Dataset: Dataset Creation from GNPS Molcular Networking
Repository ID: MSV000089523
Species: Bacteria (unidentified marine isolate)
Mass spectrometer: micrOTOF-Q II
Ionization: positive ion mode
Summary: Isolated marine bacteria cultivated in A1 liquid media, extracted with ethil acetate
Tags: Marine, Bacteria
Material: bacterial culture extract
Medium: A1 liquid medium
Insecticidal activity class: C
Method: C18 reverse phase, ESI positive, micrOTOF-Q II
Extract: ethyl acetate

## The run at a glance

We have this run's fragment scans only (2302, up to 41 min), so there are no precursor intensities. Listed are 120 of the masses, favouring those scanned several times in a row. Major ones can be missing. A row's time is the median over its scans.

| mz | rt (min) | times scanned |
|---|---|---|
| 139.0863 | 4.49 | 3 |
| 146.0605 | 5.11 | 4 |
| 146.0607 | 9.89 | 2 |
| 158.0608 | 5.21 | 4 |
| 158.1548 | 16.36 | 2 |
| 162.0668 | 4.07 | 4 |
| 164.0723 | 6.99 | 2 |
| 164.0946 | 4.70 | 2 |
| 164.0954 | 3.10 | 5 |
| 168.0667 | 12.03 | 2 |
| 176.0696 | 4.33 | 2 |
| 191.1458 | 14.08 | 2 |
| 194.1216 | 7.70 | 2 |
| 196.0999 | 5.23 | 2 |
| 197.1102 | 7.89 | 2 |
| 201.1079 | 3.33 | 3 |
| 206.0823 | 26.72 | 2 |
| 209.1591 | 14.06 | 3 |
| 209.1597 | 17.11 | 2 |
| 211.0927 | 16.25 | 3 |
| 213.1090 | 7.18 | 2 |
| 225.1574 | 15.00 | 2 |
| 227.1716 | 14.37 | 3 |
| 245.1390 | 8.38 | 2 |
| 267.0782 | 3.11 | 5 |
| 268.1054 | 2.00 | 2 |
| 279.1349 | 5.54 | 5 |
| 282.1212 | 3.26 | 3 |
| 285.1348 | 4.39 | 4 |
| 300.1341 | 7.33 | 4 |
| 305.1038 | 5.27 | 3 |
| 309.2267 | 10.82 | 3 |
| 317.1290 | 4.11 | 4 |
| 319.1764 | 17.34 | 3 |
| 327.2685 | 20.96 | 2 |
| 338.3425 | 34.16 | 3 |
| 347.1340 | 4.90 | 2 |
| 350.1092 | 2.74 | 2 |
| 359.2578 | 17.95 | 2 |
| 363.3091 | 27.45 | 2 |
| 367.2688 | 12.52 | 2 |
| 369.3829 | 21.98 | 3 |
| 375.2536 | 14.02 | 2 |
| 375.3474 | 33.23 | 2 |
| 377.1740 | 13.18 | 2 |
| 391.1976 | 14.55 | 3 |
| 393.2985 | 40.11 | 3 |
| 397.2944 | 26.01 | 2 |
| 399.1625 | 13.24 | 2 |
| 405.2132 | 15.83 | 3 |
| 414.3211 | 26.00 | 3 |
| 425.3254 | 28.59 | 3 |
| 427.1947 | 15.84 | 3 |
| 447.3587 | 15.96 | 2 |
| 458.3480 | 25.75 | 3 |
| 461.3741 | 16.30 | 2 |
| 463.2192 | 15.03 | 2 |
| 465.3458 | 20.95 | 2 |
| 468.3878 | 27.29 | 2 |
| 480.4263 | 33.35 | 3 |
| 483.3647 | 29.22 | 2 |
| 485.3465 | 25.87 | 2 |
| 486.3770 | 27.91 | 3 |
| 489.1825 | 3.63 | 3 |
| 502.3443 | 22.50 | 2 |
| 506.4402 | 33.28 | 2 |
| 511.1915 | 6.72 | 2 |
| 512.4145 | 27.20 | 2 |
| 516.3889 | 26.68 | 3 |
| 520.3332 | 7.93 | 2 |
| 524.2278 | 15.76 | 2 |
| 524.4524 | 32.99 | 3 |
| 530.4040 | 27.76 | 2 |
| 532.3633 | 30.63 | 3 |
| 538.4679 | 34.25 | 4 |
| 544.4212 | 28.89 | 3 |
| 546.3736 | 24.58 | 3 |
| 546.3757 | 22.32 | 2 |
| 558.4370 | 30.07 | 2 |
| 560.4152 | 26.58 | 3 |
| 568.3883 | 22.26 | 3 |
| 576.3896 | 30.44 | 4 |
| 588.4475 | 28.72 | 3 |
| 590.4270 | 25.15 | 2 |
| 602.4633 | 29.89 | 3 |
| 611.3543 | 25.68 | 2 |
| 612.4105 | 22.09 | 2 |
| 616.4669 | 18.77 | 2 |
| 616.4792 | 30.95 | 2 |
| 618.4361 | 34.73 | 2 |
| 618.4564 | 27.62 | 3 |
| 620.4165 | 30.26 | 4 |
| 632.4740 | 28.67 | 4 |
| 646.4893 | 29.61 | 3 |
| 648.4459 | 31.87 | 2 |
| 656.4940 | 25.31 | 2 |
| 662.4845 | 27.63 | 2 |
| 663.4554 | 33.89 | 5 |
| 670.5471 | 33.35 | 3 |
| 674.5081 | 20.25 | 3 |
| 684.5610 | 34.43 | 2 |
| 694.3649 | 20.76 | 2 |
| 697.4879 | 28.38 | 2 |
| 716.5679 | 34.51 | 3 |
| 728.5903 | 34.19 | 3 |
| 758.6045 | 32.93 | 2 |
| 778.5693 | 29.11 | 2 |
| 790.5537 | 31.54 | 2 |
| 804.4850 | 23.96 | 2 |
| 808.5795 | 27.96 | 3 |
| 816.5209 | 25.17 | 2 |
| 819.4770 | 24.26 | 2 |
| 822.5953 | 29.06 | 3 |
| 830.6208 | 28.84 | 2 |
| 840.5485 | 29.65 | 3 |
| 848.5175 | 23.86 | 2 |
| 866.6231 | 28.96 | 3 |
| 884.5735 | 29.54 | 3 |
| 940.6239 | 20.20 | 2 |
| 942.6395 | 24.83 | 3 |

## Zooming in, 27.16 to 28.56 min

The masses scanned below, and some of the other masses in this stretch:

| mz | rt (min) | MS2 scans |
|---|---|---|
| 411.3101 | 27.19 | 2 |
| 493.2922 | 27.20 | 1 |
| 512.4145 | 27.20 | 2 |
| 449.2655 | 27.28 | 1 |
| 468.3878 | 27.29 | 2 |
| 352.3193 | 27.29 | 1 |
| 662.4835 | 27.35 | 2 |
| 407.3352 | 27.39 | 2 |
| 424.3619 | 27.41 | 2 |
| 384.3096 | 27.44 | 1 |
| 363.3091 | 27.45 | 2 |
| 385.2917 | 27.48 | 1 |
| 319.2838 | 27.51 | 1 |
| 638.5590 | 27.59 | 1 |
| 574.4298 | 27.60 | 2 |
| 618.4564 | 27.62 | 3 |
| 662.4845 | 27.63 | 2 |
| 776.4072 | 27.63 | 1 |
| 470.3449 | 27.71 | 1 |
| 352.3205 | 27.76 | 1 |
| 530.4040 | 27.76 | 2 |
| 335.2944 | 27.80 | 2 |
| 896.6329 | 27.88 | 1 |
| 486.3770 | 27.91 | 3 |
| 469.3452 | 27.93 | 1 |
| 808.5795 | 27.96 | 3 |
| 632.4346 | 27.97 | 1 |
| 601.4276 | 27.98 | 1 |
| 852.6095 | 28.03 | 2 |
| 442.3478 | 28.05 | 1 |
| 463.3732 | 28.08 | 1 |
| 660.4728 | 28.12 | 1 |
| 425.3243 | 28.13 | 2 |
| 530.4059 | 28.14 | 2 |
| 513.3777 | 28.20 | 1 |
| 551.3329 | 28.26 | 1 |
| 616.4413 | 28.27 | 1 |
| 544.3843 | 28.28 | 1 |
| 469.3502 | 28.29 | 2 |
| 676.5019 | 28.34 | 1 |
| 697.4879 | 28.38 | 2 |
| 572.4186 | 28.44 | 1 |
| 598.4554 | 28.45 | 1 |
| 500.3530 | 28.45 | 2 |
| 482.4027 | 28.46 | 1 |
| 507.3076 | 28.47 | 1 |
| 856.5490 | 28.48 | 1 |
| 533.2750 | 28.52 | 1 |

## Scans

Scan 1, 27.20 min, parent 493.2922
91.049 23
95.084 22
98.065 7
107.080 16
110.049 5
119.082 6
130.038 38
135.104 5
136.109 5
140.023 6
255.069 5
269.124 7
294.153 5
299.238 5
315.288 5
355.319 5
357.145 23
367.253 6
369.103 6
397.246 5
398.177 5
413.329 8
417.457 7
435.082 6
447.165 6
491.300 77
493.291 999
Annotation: Best ion formula, uncertain: C26H46KO6+. Another ion of the same compound would help confirm this.

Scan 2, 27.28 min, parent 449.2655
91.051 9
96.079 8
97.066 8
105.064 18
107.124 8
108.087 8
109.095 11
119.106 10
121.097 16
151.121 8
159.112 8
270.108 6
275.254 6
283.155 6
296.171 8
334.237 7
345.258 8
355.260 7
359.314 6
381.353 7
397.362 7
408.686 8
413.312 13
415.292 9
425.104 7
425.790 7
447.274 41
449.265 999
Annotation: Low-mass fragments fit 119.106 C6H15O2+, 105.064 C3H9N2O2+.

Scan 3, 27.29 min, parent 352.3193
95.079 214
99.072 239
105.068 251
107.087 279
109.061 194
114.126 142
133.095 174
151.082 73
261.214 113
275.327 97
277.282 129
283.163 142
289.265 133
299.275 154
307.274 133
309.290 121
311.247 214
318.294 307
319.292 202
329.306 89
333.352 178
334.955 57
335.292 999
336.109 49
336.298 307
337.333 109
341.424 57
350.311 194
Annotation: Precursor loses NH3 to 335.292. Low-mass fragments fit 114.126 C7H16N+, 107.087 C8H11+.

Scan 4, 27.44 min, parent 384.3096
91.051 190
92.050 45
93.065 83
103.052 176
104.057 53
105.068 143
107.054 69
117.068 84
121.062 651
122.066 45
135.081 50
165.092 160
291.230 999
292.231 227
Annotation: C22H42NO4+; most likely C22H38O4 as [M+NH4]+. No structure assigned. Estimated probability 0.93.
Candidates for C22H38O4 [M+NH4]+, with the chance of each: 1-[2-[2-(2-methoxyethoxy)ethoxy]ethoxy]-4-nonylbenzene, CCCCCCCCCc1ccc(OCCOCCOCCOC)cc1: 46%; something else: 54%
Fragment ions: 291.230 C19H31O2+; 165.092 C10H13O2+; 135.081 C9H11O+; 117.068 C9H9+; 105.068 C8H9+; 103.052 C8H7+

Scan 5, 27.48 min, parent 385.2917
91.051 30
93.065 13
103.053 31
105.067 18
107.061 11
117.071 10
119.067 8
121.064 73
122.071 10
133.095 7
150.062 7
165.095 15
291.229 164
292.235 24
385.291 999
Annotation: Composition C20H42NaO5+; not identified further. Another ion of the same compound would help confirm this.

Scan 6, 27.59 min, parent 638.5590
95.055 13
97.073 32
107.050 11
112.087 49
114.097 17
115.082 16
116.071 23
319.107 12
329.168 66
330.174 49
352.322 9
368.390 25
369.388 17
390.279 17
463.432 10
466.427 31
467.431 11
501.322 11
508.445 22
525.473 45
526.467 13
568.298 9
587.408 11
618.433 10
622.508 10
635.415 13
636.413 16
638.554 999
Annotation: Best ion formula, uncertain: C36H72N5O4+. A better scan would help confirm this.

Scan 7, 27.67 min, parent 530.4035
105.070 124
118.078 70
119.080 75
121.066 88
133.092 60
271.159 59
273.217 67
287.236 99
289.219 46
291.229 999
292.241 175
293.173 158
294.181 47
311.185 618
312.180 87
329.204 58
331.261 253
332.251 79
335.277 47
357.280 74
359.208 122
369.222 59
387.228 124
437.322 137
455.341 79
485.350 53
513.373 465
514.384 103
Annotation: Best ion formula, uncertain: C29H56NO7+. Estimated probability 0.78.
Fragment ions: 513.373 C29H53O7+; 485.350 C27H49O7+; 437.322 C26H45O5+; 359.208 C18H31O7+; 335.277 C18H39O5+; 291.229 C19H31O2+; 287.236 C20H31O+; 273.217 C19H29O+; 121.066 C8H9O+; 105.070 C8H9+

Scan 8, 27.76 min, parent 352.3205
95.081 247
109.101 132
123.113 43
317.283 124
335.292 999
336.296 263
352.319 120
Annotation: Composition C22H42NO2+; not identified further. Estimated probability 0.99.
Fragment ions: 352.319 C22H42NO2+ (precursor); 335.292 C22H39O2+; 317.283 C22H37O+; 109.101 C8H13+

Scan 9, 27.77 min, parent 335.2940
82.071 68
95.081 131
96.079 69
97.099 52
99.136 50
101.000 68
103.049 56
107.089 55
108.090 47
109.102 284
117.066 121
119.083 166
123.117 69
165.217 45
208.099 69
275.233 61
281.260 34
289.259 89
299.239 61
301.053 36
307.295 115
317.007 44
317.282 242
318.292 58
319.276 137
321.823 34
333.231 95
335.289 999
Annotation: A weak lead: FA 22:3, C22H38O2, [M+H]+.

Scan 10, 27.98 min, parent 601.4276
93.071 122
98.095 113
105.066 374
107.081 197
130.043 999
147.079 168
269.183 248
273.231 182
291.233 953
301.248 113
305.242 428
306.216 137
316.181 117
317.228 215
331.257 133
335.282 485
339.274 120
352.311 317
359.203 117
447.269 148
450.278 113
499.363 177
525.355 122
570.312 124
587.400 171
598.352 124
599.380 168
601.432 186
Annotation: Low-mass fragments fit 98.095 C6H12N+, 93.071 C7H9+.

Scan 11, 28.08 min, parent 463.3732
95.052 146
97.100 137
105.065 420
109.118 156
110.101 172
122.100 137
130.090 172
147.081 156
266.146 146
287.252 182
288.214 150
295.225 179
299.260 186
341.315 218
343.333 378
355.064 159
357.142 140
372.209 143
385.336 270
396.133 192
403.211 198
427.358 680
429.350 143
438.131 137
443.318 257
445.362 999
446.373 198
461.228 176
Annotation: Precursor loses H2O to 445.362. Low-mass fragments fit 97.100 C7H13+.

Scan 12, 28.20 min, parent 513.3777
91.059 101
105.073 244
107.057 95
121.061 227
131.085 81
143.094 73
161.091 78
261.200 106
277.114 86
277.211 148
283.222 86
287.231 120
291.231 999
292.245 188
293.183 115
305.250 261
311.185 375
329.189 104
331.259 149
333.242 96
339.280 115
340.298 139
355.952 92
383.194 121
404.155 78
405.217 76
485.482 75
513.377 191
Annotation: Best ion formula, uncertain: C29H53O7+. Another ion of the same compound would help confirm this.

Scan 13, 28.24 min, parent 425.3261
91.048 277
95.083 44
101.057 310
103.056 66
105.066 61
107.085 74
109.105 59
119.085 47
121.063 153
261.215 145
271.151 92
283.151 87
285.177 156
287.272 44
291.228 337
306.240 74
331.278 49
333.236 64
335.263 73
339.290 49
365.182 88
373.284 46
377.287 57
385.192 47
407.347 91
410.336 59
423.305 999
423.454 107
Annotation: Best ion formula, uncertain: C25H45O5+. Some main peaks are unassigned, so the spectrum may be mixed.

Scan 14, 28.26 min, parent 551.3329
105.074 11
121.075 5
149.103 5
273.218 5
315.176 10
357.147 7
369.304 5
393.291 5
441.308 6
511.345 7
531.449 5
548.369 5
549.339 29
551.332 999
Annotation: Best ion formula, uncertain: C29H52KO7+. Another ion of the same compound would help confirm this.

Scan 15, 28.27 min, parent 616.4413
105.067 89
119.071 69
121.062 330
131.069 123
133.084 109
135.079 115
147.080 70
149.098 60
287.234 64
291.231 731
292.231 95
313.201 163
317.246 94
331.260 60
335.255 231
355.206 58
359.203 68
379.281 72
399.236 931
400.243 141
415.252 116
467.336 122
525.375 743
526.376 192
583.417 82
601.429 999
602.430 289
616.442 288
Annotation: Best ion formula, uncertain: C33H62NO9+. Estimated probability 0.65.
Fragment ions: 616.442 C33H62NO9+ (precursor); 525.375 C30H53O7+; 467.336 C27H47O6+; 399.236 C21H35O7+; 379.281 C23H39O4+; 359.203 C18H31O7+; 355.206 C19H31O6+; 335.255 C21H35O3+; 331.260 C22H35O2+; 317.246 C21H33O2+; 313.201 C17H29O5+; 291.231 C19H31O2+; 287.234 C20H31O+; 147.080 C10H11O+; 135.079 C9H11O+; 131.069 C6H11O3+; 121.062 C8H9O+; 119.071 C5H11O3+

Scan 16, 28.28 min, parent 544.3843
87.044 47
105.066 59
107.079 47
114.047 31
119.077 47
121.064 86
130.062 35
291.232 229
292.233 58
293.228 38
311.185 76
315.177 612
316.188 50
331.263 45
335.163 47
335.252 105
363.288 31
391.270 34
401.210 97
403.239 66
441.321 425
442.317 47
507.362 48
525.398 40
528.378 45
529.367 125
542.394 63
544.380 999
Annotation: Low-mass fragments fit 107.079 C3H11N2O2+, 87.044 C4H7O2+.

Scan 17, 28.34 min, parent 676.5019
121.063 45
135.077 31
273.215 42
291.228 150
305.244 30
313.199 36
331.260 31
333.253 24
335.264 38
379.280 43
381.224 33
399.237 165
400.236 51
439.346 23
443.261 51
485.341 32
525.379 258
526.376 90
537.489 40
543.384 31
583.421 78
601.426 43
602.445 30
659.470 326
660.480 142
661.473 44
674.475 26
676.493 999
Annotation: Best ion formula, uncertain: C36H70NO10+. Estimated probability 0.73.
Fragment ions: 676.493 C36H70NO10+ (precursor); 659.470 C36H67O10+; 601.426 C33H61O9+; 583.421 C33H59O8+; 543.384 C30H55O8+; 537.489 C34H65O4+; 485.341 C27H49O7+; 333.253 C25H33+; 331.260 C22H35O2+; 313.199 C17H29O5+; 305.244 C20H33O2+; 291.228 C19H31O2+; 121.063 C8H9O+

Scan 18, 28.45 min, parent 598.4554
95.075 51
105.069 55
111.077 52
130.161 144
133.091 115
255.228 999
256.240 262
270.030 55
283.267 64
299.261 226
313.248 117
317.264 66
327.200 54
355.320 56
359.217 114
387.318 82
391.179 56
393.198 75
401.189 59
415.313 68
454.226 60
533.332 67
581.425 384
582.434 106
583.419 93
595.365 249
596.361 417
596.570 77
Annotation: Composition C30H64NO10+; not identified further. A better scan would help confirm this. Estimated probability 0.91.
Fragment ions: 581.425 C30H61O10+; 327.200 C14H31O8+; 317.264 C18H37O4+; 313.248 C22H33O+; 255.228 C16H31O2+; 105.069 C8H9+

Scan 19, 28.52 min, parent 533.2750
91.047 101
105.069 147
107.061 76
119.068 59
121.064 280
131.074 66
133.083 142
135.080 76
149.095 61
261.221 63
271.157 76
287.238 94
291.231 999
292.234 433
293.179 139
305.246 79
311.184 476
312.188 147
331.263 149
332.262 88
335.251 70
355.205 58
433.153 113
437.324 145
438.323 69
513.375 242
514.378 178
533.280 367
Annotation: Best ion formula, uncertain: C35H37N2O3+. A better scan would help confirm this.

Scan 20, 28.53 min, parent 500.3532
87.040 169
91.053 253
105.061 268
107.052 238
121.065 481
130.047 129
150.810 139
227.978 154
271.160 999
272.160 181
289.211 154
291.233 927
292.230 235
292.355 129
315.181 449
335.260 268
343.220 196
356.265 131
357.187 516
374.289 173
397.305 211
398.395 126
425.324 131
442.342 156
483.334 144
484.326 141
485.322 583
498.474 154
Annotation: No annotation.

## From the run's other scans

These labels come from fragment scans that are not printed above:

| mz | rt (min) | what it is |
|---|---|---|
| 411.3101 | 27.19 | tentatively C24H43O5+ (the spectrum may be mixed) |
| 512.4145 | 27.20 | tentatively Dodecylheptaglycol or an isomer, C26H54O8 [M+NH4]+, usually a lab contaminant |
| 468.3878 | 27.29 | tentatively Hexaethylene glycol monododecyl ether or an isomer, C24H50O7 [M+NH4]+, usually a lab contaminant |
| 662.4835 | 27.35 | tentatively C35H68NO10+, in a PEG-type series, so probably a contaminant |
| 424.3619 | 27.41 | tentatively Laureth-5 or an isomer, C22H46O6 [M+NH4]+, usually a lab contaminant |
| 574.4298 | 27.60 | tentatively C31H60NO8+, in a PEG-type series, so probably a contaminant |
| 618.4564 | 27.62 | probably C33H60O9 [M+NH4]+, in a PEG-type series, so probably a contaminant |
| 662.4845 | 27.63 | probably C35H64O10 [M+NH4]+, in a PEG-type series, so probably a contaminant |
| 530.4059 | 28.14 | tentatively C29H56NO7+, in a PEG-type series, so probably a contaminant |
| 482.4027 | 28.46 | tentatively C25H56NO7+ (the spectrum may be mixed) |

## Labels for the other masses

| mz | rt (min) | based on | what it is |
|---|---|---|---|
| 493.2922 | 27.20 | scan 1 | tentatively C26H46KO6+ |
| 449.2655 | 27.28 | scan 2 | unlabelled |
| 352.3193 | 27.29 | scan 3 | unlabelled |
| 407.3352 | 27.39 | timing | probably [M+H]+ of the molecule that gives 424.3619 (tentatively Laureth-5 or an isomer), usually a lab contaminant |
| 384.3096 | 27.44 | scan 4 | probably C22H38O4 [M+NH4]+ |
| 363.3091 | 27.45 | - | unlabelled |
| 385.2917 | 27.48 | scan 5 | probably C20H42NaO5+ |
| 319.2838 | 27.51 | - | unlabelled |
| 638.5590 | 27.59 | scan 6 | tentatively C36H72N5O4+ |
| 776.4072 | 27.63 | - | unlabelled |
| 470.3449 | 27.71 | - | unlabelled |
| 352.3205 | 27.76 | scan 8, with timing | probably [M+NH4]+ of the molecule that gives 335.2944 (tentatively FA 22:3) |
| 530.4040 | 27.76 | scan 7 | tentatively C29H56NO7+, in a PEG-type series, so probably a contaminant |
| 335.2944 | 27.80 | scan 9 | tentatively FA 22:3, C22H38O2 [M+H]+ |
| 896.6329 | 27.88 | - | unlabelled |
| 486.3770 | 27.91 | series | probably an ethoxylated polymer, one of a series 44.026 Da apart in neutral mass |
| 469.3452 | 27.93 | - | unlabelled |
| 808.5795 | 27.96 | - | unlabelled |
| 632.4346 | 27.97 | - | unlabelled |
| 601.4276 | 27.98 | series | probably an ethoxylated polymer, one of a series 44.026 Da apart in neutral mass |
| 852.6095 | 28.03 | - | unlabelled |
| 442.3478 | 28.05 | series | probably an ethoxylated polymer, one of a series 44.026 Da apart in neutral mass |
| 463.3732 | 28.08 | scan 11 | unlabelled |
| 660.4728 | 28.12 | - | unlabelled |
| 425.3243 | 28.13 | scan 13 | tentatively C25H45O5+ (the spectrum may be mixed), in a PEG-type series, so probably a contaminant |
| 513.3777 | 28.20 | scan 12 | tentatively C29H53O7+, in a PEG-type series, so probably a contaminant |
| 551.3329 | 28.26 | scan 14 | tentatively C29H52KO7+ |
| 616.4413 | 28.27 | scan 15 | tentatively C33H62NO9+ |
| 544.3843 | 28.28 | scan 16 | unlabelled |
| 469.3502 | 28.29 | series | probably an ethoxylated polymer, one of a series 44.026 Da apart in neutral mass |
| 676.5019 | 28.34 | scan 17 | tentatively C36H70NO10+, in a PEG-type series, so probably a contaminant |
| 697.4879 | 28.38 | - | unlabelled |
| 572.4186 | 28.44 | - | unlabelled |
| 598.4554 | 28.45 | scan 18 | probably C30H64NO10+ |
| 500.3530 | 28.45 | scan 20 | unlabelled |
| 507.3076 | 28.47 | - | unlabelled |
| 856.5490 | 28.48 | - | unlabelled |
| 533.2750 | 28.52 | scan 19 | tentatively C35H37N2O3+ |

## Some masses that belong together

- At 27.41 min, 2 masses probably come from one molecule, tentatively Laureth-5 or an isomer (C22H46O6), usually a lab contaminant: 424.3619 [M+NH4]+ and 407.3352 [M+H]+.
- At 27.80 min, 2 masses probably come from one molecule, tentatively FA 22:3 (C22H38O2): 335.2944 [M+H]+ and 352.3205 [M+NH4]+.